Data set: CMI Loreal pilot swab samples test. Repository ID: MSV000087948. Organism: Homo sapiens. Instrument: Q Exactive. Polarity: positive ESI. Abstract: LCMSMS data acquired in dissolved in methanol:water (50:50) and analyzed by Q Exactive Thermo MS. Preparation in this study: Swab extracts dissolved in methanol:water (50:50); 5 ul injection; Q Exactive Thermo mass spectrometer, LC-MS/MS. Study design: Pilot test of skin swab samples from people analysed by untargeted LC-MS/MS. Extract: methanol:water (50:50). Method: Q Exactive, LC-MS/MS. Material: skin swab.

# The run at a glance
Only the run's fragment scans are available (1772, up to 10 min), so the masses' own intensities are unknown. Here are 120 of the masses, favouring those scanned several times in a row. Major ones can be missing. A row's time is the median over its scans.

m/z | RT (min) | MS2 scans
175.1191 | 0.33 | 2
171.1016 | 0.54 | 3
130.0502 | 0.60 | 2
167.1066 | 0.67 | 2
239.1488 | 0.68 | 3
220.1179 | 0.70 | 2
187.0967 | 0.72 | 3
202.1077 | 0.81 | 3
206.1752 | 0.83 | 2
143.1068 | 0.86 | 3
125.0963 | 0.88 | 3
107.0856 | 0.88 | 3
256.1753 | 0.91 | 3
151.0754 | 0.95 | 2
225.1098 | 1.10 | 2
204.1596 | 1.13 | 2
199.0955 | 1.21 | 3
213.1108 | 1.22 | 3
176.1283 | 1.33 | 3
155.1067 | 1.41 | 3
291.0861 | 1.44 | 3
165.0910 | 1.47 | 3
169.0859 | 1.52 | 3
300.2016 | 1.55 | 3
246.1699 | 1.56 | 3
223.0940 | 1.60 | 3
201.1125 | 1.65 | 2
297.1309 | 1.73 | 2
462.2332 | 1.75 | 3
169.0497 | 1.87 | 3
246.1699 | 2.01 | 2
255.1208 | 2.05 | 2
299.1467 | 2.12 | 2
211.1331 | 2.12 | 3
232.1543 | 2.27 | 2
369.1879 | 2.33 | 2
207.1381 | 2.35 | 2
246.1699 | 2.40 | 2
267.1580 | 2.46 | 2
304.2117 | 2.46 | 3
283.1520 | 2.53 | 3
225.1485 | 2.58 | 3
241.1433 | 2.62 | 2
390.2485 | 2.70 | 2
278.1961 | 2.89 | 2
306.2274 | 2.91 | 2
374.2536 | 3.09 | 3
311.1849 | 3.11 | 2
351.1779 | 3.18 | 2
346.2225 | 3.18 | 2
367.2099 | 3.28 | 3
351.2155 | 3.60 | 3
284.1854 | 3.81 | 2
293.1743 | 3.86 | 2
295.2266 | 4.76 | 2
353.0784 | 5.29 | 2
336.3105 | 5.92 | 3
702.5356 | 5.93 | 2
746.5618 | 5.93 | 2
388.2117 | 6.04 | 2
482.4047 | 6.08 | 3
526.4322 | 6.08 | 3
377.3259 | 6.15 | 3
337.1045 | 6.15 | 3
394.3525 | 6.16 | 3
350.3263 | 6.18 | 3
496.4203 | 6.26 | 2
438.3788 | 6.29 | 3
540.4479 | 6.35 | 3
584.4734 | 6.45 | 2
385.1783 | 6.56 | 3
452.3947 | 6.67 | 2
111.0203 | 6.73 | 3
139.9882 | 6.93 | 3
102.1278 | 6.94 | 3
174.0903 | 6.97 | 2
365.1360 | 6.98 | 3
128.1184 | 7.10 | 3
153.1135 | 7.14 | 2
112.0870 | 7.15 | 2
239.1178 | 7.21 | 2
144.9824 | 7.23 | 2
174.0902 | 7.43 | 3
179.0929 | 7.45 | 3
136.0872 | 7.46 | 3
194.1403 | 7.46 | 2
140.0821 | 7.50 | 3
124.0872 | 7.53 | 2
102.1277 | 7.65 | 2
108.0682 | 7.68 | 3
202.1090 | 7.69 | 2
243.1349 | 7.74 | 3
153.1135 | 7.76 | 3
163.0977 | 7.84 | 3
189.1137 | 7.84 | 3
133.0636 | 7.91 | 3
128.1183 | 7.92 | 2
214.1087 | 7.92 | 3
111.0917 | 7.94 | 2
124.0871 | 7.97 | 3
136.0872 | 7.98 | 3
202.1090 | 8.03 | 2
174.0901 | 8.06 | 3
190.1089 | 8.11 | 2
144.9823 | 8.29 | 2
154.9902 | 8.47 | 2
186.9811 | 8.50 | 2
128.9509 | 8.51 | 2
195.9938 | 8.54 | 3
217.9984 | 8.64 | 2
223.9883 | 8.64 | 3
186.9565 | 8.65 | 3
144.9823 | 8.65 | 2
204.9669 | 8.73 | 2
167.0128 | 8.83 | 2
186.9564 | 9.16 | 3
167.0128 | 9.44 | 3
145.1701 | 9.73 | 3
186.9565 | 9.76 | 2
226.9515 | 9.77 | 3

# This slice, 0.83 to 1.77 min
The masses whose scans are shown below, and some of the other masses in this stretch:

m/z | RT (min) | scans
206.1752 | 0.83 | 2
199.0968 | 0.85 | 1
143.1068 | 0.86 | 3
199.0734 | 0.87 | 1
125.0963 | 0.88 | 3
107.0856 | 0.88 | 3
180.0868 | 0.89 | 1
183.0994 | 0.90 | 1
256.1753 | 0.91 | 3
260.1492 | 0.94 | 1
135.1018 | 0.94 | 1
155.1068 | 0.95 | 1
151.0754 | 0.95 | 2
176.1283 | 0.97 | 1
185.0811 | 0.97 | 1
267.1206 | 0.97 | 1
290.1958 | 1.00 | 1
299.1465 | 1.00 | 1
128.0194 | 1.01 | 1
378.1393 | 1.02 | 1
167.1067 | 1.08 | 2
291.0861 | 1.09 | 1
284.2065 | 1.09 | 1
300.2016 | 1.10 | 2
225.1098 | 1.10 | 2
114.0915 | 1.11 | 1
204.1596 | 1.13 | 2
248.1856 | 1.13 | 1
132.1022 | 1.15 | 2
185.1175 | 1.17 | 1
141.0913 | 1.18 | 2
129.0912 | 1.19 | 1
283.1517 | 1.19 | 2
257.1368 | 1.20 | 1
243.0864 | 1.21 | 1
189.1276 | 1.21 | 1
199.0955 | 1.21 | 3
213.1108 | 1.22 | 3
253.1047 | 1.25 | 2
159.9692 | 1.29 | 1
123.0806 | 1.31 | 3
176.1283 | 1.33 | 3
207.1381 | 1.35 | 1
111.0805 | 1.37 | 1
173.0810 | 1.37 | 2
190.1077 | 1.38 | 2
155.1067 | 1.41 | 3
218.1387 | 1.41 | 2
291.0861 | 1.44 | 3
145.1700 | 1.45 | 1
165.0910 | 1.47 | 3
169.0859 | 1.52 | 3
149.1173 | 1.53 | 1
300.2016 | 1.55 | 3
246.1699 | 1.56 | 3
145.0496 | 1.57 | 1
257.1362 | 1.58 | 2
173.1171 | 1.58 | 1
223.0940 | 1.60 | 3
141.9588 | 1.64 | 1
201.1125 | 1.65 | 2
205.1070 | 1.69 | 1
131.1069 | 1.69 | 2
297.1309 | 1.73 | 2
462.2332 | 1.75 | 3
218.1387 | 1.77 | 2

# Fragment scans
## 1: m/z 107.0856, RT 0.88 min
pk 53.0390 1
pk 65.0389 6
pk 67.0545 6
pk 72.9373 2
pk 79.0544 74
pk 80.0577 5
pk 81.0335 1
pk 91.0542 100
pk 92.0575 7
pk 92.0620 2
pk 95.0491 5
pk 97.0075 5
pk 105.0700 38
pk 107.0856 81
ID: Composition C8H11+; not identified further.
Peak assignments:
- 65.0389 C5H5+ (loss of C3H6)
- 67.0545 C5H7+ (loss of C3H4)
- 79.0544 C6H7+ (loss of C2H4)
- 91.0542 C7H7+ (loss of CH4)
- 107.0856 C8H11+ (precursor)

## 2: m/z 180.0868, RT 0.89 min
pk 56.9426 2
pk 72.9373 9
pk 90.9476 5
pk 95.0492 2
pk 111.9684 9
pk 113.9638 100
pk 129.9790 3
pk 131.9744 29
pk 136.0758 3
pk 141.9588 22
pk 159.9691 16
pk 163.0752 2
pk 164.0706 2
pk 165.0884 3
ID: Likely inorganic or metal-containing ion.

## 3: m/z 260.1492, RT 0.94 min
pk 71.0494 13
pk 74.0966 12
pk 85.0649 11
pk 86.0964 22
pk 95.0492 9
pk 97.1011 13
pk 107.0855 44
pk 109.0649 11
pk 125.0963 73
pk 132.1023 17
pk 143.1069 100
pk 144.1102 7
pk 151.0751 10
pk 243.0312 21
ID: Composition C12H22NO5+; not identified further.
Peak assignments:
- 71.0494 C4H7O+ (loss of C8H15NO4)
- 74.0966 C4H12N+ (loss of C8H10O5)
- 85.0649 C5H9O+ (loss of C7H13NO4)
- 86.0964 C5H12N+ (loss of C7H10O5)
- 95.0492 C6H7O+ (loss of C6H15NO4)
- 97.1011 C7H13+ (loss of C5H9NO5)
- 107.0855 C8H11+ (loss of C4H11NO5)
- 109.0649 C7H9O+ (loss of C5H13NO4)
- 125.0963 C8H13O+ (loss of C4H9NO4)
- 132.1023 C6H14NO2+ (loss of C6H8O3)
- 143.1069 C8H15O2+ (loss of C4H7NO3)
- 151.0751 C9H11O2+

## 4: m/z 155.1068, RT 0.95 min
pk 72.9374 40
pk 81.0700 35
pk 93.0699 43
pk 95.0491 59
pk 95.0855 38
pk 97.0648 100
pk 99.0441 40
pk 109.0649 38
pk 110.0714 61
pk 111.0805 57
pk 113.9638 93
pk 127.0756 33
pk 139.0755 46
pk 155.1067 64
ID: C9H15O2+; most likely C9H14O2 as [M+H]+. No structure assigned.
Peak assignments:
- 81.0700 C6H9+ (loss of C3H6O2)
- 93.0699 C7H9+ (loss of C2H6O2)
- 95.0491 C6H7O+ (loss of C3H8O)
- 95.0855 C7H11+ (loss of C2H4O2)
- 97.0648 C6H9O+ (loss of C3H6O)
- 99.0441 C5H7O2+ (loss of C4H8)
- 109.0649 C7H9O+ (loss of C2H6O)
- 111.0805 C7H11O+ (loss of C2H4O)
- 127.0756 C7H11O2+ (loss of C2H4)
- 139.0755 C8H11O2+ (loss of CH4)
- 155.1067 C9H15O2+ (precursor)

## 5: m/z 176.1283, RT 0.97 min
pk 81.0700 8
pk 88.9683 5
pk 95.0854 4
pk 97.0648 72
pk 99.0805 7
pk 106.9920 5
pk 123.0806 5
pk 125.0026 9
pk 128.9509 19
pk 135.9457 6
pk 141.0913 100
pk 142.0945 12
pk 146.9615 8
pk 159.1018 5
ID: C8H18NO3+; most likely C8H14O3 as [M+NH4]+. No structure assigned.
Possible structures for C8H14O3 [M+NH4]+ (probability):
- 5-ethyl-5-[(1R)-1-hydroxyethyl]oxolan-2-one, CCC1(C(C)O)CCC(=O)O1 0.05
- 4-ethyl-5-oxohexanoic acid, CCC(CCC(=O)O)C(C)=O 0.05
- 6-(1-hydroxyethyl)-5-methyloxan-2-one, CC(O)C1OC(=O)CCC1C 0.04
- other 0.86
Peak assignments:
- 81.0700 C6H9+
- 95.0854 C7H11+
- 97.0648 C6H9O+
- 99.0805 C6H11O+ (loss of C2H7NO2)
- 123.0806 C8H11O+ (loss of 2 H2O + NH3)
- 141.0913 C8H13O2+ (loss of H2O + NH3)
- 159.1018 C8H15O3+ (loss of NH3)

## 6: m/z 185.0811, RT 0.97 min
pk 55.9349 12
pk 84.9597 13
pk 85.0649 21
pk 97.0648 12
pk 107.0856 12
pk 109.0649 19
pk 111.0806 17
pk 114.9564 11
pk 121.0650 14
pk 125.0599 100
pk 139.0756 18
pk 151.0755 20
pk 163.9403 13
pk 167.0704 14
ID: C9H13O4+; most likely C9H12O4 as [M+H]+. No structure assigned.
Peak assignments:
- 85.0649 C5H9O+ (loss of C4H4O3)
- 97.0648 C6H9O+ (loss of C3H4O3)
- 107.0856 C8H11+ (loss of CH2O4)
- 109.0649 C7H9O+ (loss of C2H4O3)
- 111.0806 C7H11O+ (loss of C2H2O3)
- 121.0650 C8H9O+ (loss of CH2O2 + H2O)
- 125.0599 C7H9O2+ (loss of C2H4O2)
- 139.0756 C8H11O2+ (loss of CH2O2)
- 167.0704 C9H11O3+ (loss of H2O)

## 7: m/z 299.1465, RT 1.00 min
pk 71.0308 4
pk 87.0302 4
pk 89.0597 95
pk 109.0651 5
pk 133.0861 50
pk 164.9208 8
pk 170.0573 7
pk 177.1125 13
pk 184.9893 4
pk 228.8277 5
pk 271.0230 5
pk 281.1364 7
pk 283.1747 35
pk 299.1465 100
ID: By mass alone: 133.0861 C6H13O3+, 109.0651 C7H9O+, 89.0597 C4H9O2+. Commonly read as 133.0861 (polyethylene glycol unit), 89.0597 (polyethylene glycol unit), though other structures fit.

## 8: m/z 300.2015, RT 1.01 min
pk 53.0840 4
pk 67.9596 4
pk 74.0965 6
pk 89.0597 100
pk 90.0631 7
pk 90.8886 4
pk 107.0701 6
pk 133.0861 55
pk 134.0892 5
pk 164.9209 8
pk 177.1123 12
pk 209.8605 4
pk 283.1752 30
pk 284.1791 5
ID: Best structure, with high confidence: Hexaethylene glycol, OCCOCCOCCOCCOCCOCCO (C12H26O7, [M+NH4]+). Class: Organooxygen compounds.
Possible structures for C12H26O7 [M+NH4]+ (probability):
- Hexaethylene glycol, OCCOCCOCCOCCOCCOCCO 0.92
- other 0.08
Peak assignments:
- 89.0597 C4H9O2+ (piece *CCOCCO)
- 107.0701 C4H11O3+ (piece *OCCOCCO)
- 133.0861 C6H13O3+ (piece *CCOCCOCCO)
- 283.1752 C12H27O7+ (loss of NH3)

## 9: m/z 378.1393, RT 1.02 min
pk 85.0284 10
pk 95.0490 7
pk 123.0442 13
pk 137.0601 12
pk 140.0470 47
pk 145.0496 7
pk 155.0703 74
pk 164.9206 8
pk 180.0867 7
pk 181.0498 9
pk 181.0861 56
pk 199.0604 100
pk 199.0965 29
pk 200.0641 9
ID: Glucosyringic acid, COc1cc(C(=O)O)cc(OC)c1OC1OC(CO)C(O)C(O)C1O or a close isomer (C15H20O10, [M+NH4]+). Class: Tannins.
Possible structures for C15H20O10 [M+NH4]+ (probability):
- Glucosyringic acid, COc1cc(C(=O)O)cc(OC)c1OC1OC(CO)C(O)C(O)C1O 0.35
- Benzoic acid + 1O, 2MeO, O-Hex, COc1cc(C(=O)OC2OC(CO)C(O)C(O)C2O)cc(OC)c1O 0.18
- other 0.47
Peak assignments:
- 85.0284 C4H5O2+
- 95.0490 C6H7O+
- 123.0442 C7H7O2+
- 137.0601 C8H9O2+
- 140.0470 C7H8O3+•
- 145.0496 C6H9O4+
- 155.0703 C8H11O3+
- 180.0867 C6H14NO5+ (loss of C9H10O5)
- 181.0498 C9H9O4+ (loss of C6H15NO6)
- 181.0861 C10H13O3+ (loss of C5H11NO7)
- 199.0604 C9H11O5+ (loss of C6H13NO5)
- 199.0965 C10H15O4+ (loss of C5H9NO6)

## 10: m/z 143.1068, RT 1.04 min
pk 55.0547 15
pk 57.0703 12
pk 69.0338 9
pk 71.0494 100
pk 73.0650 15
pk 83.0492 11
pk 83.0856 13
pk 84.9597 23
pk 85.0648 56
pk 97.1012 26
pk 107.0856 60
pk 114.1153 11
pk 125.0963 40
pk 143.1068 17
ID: C8H15O2+; most likely C8H14O2 as [M+H]+. No structure assigned.
Peak assignments:
- 55.0547 C4H7+ (loss of C4H8O2)
- 57.0703 C4H9+ (loss of C4H6O2)
- 69.0338 C4H5O+ (loss of C4H10O)
- 71.0494 C4H7O+ (loss of C4H8O)
- 73.0650 C4H9O+ (loss of C4H6O)
- 83.0492 C5H7O+ (loss of C3H8O)
- 83.0856 C6H11+ (loss of C2H4O2)
- 85.0648 C5H9O+ (loss of C3H6O)
- 97.1012 C7H13+ (loss of CH2O2)
- 107.0856 C8H11+ (loss of 2 H2O)
- 125.0963 C8H13O+ (loss of H2O)
- 143.1068 C8H15O2+ (precursor)

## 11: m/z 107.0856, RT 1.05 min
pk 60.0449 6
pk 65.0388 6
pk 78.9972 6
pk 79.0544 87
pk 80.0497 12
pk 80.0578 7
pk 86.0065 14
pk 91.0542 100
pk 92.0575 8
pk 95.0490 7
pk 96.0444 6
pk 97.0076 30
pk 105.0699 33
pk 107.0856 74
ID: Composition C8H11+; not identified further. Possibly formed in the source.
Peak assignments:
- 65.0388 C5H5+ (loss of C3H6)
- 79.0544 C6H7+ (loss of C2H4)
- 91.0542 C7H7+ (loss of CH4)
- 107.0856 C8H11+ (precursor)

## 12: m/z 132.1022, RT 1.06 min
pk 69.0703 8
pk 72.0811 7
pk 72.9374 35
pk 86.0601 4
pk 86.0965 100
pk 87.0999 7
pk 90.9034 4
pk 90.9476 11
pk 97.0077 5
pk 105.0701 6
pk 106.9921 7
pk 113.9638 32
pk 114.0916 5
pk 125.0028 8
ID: C6H14NO2+; most likely C6H13NO2 as [M+H]+. No structure assigned. Class: Carboxylic acids and derivatives.
Possible structures for C6H13NO2 [M+H]+ (probability):
- Leucine, CC(C)CC(N)C(=O)O 0.29
- Isoleucine, CCC(C)C(N)C(=O)O 0.12
- Norleucine, CCCCC(N)C(=O)O 0.05
- other 0.54
Peak assignments:
- 69.0703 C5H9+ (loss of CH5NO2)
- 72.0811 C4H10N+ (loss of C2H4O2)
- 86.0601 C4H8NO+ (loss of C2H6O)
- 86.0965 C5H12N+ (loss of CH2O2)
- 114.0916 C6H12NO+ (loss of H2O)

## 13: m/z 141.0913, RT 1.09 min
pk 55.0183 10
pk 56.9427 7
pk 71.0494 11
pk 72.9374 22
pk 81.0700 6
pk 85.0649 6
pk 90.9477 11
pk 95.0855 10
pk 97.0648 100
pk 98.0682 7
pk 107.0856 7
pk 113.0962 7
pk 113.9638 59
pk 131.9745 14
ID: Composition C8H13O2+; not identified further.
Possible structures for C8H12O2 [M+H]+ (probability):
- ethenyl hex-2-enoate, C=COC(=O)C=CCCC 0.23
- 6-ethenoxyhex-1-en-3-one, C=COCCCC(=O)C=C 0.07
- CCCC=CC(=O)CC=O (in silico) 0.05
- 5-oxooct-6-enal, CC=CC(=O)CCCC=O 0.04
- ethenyl 4-methylpent-2-enoate, C=COC(=O)C=CC(C)C 0.04
- other 0.57
Peak assignments:
- 55.0183 C3H3O+ (loss of C5H10O)
- 71.0494 C4H7O+ (loss of C4H6O)
- 81.0700 C6H9+ (loss of C2H4O2)
- 85.0649 C5H9O+ (loss of C3H4O)
- 95.0855 C7H11+ (loss of CH2O2)
- 97.0648 C6H9O+ (loss of C2H4O)
- 113.0962 C7H13O+ (loss of CO)

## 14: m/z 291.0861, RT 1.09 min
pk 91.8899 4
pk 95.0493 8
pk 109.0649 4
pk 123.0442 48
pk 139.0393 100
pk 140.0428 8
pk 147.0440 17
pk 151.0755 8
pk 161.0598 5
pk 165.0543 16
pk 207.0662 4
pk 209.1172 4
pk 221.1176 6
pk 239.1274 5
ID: [M+H]+ of C15H14O6. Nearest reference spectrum epicatechin, Oc1cc(O)c2c(c1)OC(c1ccc(O)c(O)c1)C(O)C2; the fit is partial, so an isomer is as likely. Could also be 3`,4,4`,5,7-Pentahydroxyflavan (Oc1cc(O)c2c(c1)OC(c1ccc(O)c(O)c1)CC2O).
Peak assignments:
- 95.0493 C6H7O+ (loss of C9H8O5)
- 123.0442 C7H7O2+ (loss of C8H8O4)
- 139.0393 C7H7O3+ (loss of C8H8O3)
- 147.0440 C9H7O2+ (loss of C6H8O4)
- 161.0598 C10H9O2+ (loss of C5H6O4)
- 165.0543 C9H9O3+ (loss of C6H6O3)
- 207.0662 C11H11O4+ (loss of C4H4O2)

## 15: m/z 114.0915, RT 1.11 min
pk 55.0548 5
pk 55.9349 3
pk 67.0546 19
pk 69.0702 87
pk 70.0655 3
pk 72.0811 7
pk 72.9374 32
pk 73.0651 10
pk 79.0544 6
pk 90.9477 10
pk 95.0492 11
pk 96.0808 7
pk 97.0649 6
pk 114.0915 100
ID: Appears at about the same time as scan 12, and the two masses fit one molecule, C6H13NO2, as [M+H]+ there and [M+H-H2O]+ here. That would make the ion C6H12NO+.
Peak assignments:
- 55.0548 C4H7+ (loss of C2H5NO)
- 67.0546 C5H7+ (loss of CH5NO)
- 69.0702 C5H9+ (loss of CH3NO)
- 72.0811 C4H10N+ (loss of C2H2O)
- 73.0651 C4H9O+ (loss of C2H3N)
- 79.0544 C6H7+ (loss of H2O + NH3)
- 96.0808 C6H10N+ (loss of H2O)
- 97.0649 C6H9O+ (loss of NH3)
- 114.0915 C6H12NO+ (precursor)

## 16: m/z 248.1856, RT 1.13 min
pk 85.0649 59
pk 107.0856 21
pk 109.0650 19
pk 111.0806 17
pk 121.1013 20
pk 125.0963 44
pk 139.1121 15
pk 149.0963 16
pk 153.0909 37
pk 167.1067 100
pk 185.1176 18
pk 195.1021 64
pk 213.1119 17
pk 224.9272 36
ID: C12H26NO4+; most likely C12H22O4 as [M+NH4]+. No structure assigned.
Peak assignments:
- 85.0649 C5H9O+ (loss of C7H17NO3)
- 107.0856 C8H11+
- 109.0650 C7H9O+
- 111.0806 C7H11O+
- 121.1013 C9H13+
- 125.0963 C8H13O+
- 139.1121 C9H15O+
- 149.0963 C10H13O+
- 153.0909 C9H13O2+
- 167.1067 C10H15O2+
- 185.1176 C10H17O3+

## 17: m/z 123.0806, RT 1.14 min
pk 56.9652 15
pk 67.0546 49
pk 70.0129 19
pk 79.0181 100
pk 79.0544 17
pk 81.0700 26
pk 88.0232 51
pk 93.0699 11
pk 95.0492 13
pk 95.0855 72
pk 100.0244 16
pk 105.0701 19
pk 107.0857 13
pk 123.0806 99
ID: C8H11O+; most likely C8H10O as [M+H]+. No structure assigned.
Peak assignments:
- 67.0546 C5H7+ (loss of C3H4O)
- 79.0181 C5H3O+ (loss of C3H8)
- 79.0544 C6H7+ (loss of C2H4O)
- 81.0700 C6H9+ (loss of C2H2O)
- 93.0699 C7H9+ (loss of CH2O)
- 95.0492 C6H7O+ (loss of C2H4)
- 95.0855 C7H11+ (loss of CO)
- 105.0701 C8H9+ (loss of H2O)
- 123.0806 C8H11O+ (precursor)

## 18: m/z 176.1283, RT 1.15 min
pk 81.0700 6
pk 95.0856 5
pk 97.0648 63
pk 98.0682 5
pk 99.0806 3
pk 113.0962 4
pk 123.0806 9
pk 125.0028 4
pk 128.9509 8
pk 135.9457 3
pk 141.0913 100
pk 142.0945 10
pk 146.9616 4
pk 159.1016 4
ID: C8H18NO3+; most likely C8H14O3 as [M+NH4]+. No structure assigned.
Possible structures for C8H14O3 [M+NH4]+ (probability):
- 5-ethyl-5-[(1R)-1-hydroxyethyl]oxolan-2-one, CCC1(C(C)O)CCC(=O)O1 0.05
- 4-ethyl-5-oxohexanoic acid, CCC(CCC(=O)O)C(C)=O 0.05
- 6-(1-hydroxyethyl)-5-methyloxan-2-one, CC(O)C1OC(=O)CCC1C 0.04
- other 0.86
Peak assignments:
- 81.0700 C6H9+
- 95.0856 C7H11+
- 97.0648 C6H9O+
- 123.0806 C8H11O+ (loss of 2 H2O + NH3)
- 141.0913 C8H13O2+ (loss of H2O + NH3)

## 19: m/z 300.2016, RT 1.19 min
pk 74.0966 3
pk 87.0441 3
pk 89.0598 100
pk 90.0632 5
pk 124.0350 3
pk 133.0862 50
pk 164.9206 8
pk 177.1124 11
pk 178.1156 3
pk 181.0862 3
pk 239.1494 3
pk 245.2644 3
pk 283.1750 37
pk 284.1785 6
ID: Best structure, with high confidence: Hexaethylene glycol, OCCOCCOCCOCCOCCOCCO (C12H26O7, [M+NH4]+).
Possible structures for C12H26O7 [M+NH4]+ (probability):
- Hexaethylene glycol, OCCOCCOCCOCCOCCOCCO 0.92
- other 0.08
Peak assignments:
- 89.0598 C4H9O2+ (piece *CCOCCO)
- 133.0862 C6H13O3+ (piece *CCOCCOCCO)
- 283.1750 C12H27O7+ (loss of NH3)

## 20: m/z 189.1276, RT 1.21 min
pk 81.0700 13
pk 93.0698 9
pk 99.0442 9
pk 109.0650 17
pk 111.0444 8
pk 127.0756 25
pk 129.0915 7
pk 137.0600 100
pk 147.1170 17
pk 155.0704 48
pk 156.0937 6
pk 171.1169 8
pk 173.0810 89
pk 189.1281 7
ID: Tentative composition C13H17O+. Some main peaks are unassigned, so the spectrum may be mixed.

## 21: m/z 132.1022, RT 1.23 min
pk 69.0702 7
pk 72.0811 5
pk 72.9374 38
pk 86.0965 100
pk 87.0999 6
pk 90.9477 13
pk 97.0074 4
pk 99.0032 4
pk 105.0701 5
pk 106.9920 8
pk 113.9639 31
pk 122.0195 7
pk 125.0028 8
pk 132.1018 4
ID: C6H14NO2+; most likely C6H13NO2 as [M+H]+. No structure assigned. Class: Carboxylic acids and derivatives.
Possible structures for C6H13NO2 [M+H]+ (probability):
- Leucine, CC(C)CC(N)C(=O)O 0.29
- Isoleucine, CCC(C)C(N)C(=O)O 0.12
- Norleucine, CCCCC(N)C(=O)O 0.05
- other 0.54
Peak assignments:
- 69.0702 C5H9+ (loss of CH5NO2)
- 72.0811 C4H10N+ (loss of C2H4O2)
- 86.0965 C5H12N+ (loss of CH2O2)
- 132.1018 C6H14NO2+ (precursor)

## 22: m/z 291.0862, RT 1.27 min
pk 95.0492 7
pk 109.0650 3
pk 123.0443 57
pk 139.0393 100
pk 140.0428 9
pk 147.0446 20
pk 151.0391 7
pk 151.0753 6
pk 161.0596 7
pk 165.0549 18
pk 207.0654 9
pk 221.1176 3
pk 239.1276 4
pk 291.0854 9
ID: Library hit: epicatechin; C15H14O6; [M+H]+; C1(O)Cc2c(O)cc(O)cc2OC1c1ccc(O)c(O)c1. Could also be 3`,4,4`,5,7-Pentahydroxyflavan (Oc1cc(O)c2c(c1)OC(c1ccc(O)c(O)c1)CC2O). Class: Flavonoids.
Peak assignments:
- 95.0492 C6H7O+ (loss of C9H8O5)
- 123.0443 C7H7O2+ (loss of C8H8O4)
- 139.0393 C7H7O3+ (loss of C8H8O3)
- 147.0446 C9H7O2+ (loss of C6H8O4)
- 151.0391 C8H7O3+ (loss of C7H8O3)
- 161.0596 C10H9O2+ (loss of C5H6O4)
- 165.0549 C9H9O3+ (loss of C6H6O3)
- 207.0654 C11H11O4+ (loss of C4H4O2)
- 291.0854 C15H15O6+ (precursor)

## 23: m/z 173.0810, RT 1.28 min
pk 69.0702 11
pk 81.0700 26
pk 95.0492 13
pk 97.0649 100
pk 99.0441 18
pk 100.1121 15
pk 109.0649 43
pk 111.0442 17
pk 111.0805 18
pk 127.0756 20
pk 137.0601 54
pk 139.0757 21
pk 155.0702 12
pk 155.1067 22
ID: Composition C8H13O4+; not identified further.
Peak assignments:
- 69.0702 C5H9+ (loss of C3H4O4)
- 81.0700 C6H9+ (loss of C2H4O4)
- 95.0492 C6H7O+ (loss of C2H6O3)
- 97.0649 C6H9O+ (loss of C2H4O3)
- 99.0441 C5H7O2+ (loss of C3H6O2)
- 109.0649 C7H9O+ (loss of CH2O2 + H2O)
- 111.0442 C6H7O2+ (loss of C2H6O2)
- 111.0805 C7H11O+ (loss of CH2O3)
- 127.0756 C7H11O2+ (loss of CH2O2)
- 137.0601 C8H9O2+ (loss of 2 H2O)
- 155.0702 C8H11O3+ (loss of H2O)

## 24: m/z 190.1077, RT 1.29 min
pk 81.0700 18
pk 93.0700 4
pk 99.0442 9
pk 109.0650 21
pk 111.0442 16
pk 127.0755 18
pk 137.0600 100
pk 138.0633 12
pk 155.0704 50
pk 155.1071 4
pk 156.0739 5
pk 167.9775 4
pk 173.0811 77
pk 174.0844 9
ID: C8H16NO4+; most likely C8H12O4 as [M+NH4]+. No structure assigned.
Peak assignments:
- 81.0700 C6H9+ (loss of C2H7NO4)
- 99.0442 C5H7O2+ (loss of C3H9NO2)
- 109.0650 C7H9O+
- 111.0442 C6H7O2+
- 127.0755 C7H11O2+ (loss of CH5NO2)
- 137.0600 C8H9O2+ (loss of 2 H2O + NH3)
- 155.0704 C8H11O3+ (loss of H2O + NH3)
- 173.0811 C8H13O4+ (loss of NH3)

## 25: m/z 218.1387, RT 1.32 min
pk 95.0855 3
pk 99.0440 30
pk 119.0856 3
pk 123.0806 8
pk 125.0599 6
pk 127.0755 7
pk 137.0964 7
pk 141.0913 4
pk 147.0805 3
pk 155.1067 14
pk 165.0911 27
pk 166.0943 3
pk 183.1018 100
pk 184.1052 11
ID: C10H20NO4+; most likely C10H16O4 as [M+NH4]+. No structure assigned.
Possible structures for C10H16O4 [M+NH4]+ (probability):
- 6,9-dioxo-decanoic acid, CC(=O)CCC(=O)CCCCC(=O)O 0.18
- other 0.82
Peak assignments:
- 99.0440 C5H7O2+ (loss of C5H13NO2)
- 123.0806 C8H11O+
- 125.0599 C7H9O2+
- 127.0755 C7H11O2+ (loss of C3H9NO2)
- 137.0964 C9H13O+
- 141.0913 C8H13O2+ (loss of C2H7NO2)
- 155.1067 C9H15O2+ (loss of CH5NO2)
- 165.0911 C10H13O2+ (loss of 2 H2O + NH3)
- 183.1018 C10H15O3+ (loss of H2O + NH3)

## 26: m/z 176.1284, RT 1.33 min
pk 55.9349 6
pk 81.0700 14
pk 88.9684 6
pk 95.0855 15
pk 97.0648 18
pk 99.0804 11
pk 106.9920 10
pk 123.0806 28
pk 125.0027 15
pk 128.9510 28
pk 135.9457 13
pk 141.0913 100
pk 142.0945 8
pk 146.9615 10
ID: C8H18NO3+; most likely C8H14O3 as [M+NH4]+. No structure assigned.
Possible structures for C8H14O3 [M+NH4]+ (probability):
- 5-ethyl-5-[(1R)-1-hydroxyethyl]oxolan-2-one, CCC1(C(C)O)CCC(=O)O1 0.05
- 4-ethyl-5-oxohexanoic acid, CCC(CCC(=O)O)C(C)=O 0.05
- 6-(1-hydroxyethyl)-5-methyloxan-2-one, CC(O)C1OC(=O)CCC1C 0.04
- other 0.86
Peak assignments:
- 81.0700 C6H9+
- 95.0855 C7H11+
- 97.0648 C6H9O+
- 99.0804 C6H11O+ (loss of C2H7NO2)
- 123.0806 C8H11O+ (loss of 2 H2O + NH3)
- 141.0913 C8H13O2+ (loss of H2O + NH3)

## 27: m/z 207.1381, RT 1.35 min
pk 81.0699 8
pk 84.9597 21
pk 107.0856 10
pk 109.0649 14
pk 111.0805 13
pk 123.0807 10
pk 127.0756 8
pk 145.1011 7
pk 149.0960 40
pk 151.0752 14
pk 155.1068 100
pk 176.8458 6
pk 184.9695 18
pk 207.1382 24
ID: Tentative composition C13H19O2+.
Peak assignments:
- 81.0699 C6H9+ (loss of C7H10O2)
- 107.0856 C8H11+ (loss of C5H8O2)
- 109.0649 C7H9O+ (loss of C6H10O)
- 111.0805 C7H11O+ (loss of C6H8O)
- 123.0807 C8H11O+ (loss of C5H8O)
- 127.0756 C7H11O2+ (loss of C6H8)
- 145.1011 C11H13+ (loss of C2H6O2)
- 149.0960 C10H13O+ (loss of C3H6O)
- 151.0752 C9H11O2+ (loss of C4H8)
- 155.1068 C9H15O2+ (loss of C4H4)
- 207.1382 C13H19O2+ (precursor)

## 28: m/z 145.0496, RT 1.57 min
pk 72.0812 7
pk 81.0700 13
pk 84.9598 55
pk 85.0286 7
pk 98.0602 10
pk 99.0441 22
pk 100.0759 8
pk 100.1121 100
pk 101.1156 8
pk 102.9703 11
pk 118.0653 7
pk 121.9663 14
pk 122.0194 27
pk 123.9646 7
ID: Composition C6H9O4+; not identified further. Some main peaks are unassigned, so the spectrum may be mixed.

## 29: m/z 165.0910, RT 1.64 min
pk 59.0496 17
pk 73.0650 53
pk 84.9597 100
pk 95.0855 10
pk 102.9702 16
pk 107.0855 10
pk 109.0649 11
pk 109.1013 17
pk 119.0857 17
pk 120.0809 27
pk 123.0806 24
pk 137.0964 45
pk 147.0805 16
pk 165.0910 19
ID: Neutral losses: H2O to 147.0805, CO to 137.0964, C2H2O to 123.0806, CH2O2 to 119.0857. By mass alone: 137.0964 C9H13O+, 123.0806 C8H11O+, 120.0809 C8H10N+, 119.0857 C9H11+, 109.1013 C8H13+, 109.0649 C7H9O+, 107.0855 C8H11+, 95.0855 C7H11+, 73.0650 C4H9O+, 59.0496 C3H7O+. Commonly read as 120.0809 (phenylalanine immonium), though other structures fit.

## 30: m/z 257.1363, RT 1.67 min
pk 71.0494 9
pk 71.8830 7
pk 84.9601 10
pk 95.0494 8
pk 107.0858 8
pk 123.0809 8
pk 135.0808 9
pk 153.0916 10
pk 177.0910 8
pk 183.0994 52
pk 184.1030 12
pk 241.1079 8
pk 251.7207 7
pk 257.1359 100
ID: By mass alone: 107.0858 C8H11+, 71.0494 C4H7O+.

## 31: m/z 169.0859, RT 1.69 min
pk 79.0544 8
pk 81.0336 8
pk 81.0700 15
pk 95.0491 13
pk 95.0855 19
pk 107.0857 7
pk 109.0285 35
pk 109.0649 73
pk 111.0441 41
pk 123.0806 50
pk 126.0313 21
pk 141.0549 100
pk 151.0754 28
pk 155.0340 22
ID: Composition C9H13O3+; not identified further.
Peak assignments:
- 79.0544 C6H7+ (loss of C3H6O3)
- 81.0336 C5H5O+ (loss of C4H8O2)
- 81.0700 C6H9+ (loss of C3H4O3)
- 95.0491 C6H7O+ (loss of C3H6O2)
- 95.0855 C7H11+ (loss of C2H2O3)
- 107.0857 C8H11+ (loss of CH2O3)
- 109.0285 C6H5O2+ (loss of C3H8O)
- 109.0649 C7H9O+ (loss of C2H4O2)
- 111.0441 C6H7O2+ (loss of C3H6O)
- 123.0806 C8H11O+ (loss of CH2O2)
- 126.0313 C6H6O3+•
- 141.0549 C7H9O3+ (loss of C2H4)
- 151.0754 C9H11O2+ (loss of H2O)

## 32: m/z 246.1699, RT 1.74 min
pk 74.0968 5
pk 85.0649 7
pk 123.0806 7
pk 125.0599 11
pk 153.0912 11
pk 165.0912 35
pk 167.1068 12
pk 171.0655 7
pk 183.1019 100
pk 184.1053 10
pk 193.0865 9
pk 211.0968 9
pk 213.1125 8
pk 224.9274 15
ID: C12H24NO4+; most likely C12H20O4 as [M+NH4]+. No structure assigned.
Peak assignments:
- 85.0649 C5H9O+ (loss of C7H15NO3)
- 123.0806 C8H11O+
- 125.0599 C7H9O2+
- 153.0912 C9H13O2+
- 165.0912 C10H13O2+
- 167.1068 C10H15O2+
- 183.1019 C10H15O3+

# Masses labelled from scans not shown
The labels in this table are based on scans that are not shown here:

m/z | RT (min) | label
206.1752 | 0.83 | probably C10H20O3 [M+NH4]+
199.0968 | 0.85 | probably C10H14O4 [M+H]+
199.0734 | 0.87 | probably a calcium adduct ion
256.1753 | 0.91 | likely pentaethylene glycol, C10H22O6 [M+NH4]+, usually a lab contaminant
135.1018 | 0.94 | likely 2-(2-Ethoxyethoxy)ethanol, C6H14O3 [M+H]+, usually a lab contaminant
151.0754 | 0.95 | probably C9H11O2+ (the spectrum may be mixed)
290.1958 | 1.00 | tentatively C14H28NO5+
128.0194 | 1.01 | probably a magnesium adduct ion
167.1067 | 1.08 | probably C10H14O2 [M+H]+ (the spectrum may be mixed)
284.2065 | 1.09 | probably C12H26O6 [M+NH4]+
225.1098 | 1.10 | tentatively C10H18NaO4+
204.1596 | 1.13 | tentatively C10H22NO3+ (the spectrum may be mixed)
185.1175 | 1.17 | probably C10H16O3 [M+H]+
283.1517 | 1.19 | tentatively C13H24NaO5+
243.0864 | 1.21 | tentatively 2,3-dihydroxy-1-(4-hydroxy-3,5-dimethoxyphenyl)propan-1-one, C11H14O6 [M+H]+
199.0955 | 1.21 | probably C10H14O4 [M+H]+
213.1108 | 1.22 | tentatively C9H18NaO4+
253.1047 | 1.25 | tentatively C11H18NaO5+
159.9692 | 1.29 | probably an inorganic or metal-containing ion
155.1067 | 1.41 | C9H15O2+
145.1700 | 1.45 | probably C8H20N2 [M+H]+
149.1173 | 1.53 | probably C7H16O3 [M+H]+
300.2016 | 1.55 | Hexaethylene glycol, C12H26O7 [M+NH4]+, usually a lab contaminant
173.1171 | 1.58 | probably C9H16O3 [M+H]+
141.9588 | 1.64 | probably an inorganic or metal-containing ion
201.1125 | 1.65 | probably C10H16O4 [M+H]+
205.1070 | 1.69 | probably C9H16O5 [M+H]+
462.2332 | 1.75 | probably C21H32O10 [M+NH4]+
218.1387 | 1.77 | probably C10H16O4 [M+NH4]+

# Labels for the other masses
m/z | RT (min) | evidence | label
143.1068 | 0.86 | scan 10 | probably C8H14O2 [M+H]+
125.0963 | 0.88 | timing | probably [M+H-H2O]+ of the molecule that gives 143.1068 (C8H14O2)
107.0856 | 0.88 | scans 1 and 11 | C8H11+
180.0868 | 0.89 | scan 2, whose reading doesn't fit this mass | unassigned
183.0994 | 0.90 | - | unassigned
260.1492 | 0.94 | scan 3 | C12H22NO5+
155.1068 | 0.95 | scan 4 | probably C9H14O2 [M+H]+
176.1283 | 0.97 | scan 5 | probably C8H14O3 [M+NH4]+
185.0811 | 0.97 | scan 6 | probably C9H12O4 [M+H]+
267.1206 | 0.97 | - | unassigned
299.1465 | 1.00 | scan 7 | unassigned
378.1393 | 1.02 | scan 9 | Glucosyringic acid or an isomer, C15H20O10 [M+NH4]+
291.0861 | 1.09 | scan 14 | tentatively epicatechin or an isomer, C15H14O6 [M+H]+
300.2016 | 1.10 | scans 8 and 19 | Hexaethylene glycol, C12H26O7 [M+NH4]+, usually a lab contaminant
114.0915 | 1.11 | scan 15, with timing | probably [M+H-H2O]+ of the molecule that gives 132.1022 (C6H13NO2)
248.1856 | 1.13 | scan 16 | probably C12H22O4 [M+NH4]+
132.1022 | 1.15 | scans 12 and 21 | probably C6H13NO2 [M+H]+
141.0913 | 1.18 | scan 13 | C8H13O2+
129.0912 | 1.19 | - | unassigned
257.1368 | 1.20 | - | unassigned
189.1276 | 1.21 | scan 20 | tentatively C13H17O+ (the spectrum may be mixed)
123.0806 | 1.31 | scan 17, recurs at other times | probably C8H10O [M+H]+ (perhaps background, or a peak's tail)
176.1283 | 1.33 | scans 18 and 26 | probably C8H14O3 [M+NH4]+
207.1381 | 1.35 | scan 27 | tentatively C13H19O2+
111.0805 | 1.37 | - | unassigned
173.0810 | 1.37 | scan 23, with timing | probably [M+H]+ of the molecule that gives 190.1077 (C8H12O4)
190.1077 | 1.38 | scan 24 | probably C8H12O4 [M+NH4]+
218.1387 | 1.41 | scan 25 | probably C10H16O4 [M+NH4]+
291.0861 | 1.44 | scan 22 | putatively epicatechin or an isomer, C15H14O6 [M+H]+
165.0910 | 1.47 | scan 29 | unassigned
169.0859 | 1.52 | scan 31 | C9H13O3+
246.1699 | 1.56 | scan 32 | probably C12H20O4 [M+NH4]+
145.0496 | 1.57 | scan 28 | probably C6H9O4+ (the spectrum may be mixed)
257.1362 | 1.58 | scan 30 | unassigned
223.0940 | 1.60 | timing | probably [M+Na]+ of the molecule that gives 201.1125 (C10H16O4)
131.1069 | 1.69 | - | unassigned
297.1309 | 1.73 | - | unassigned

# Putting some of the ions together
- At 0.86 min, 2 masses probably come from one molecule, C8H14O2: 143.1068 [M+H]+ and 125.0963 [M+H-H2O]+.
- At 1.15 min, 2 masses probably come from one molecule, C6H13NO2: 132.1022 [M+H]+ and 114.0915 [M+H-H2O]+.
- At 1.38 min, 2 masses probably come from one molecule, C8H12O4: 190.1077 [M+NH4]+ and 173.0810 [M+H]+.
- At 1.65 min, 2 masses probably come from one molecule, C10H16O4: 201.1125 [M+H]+ and 223.0940 [M+Na]+.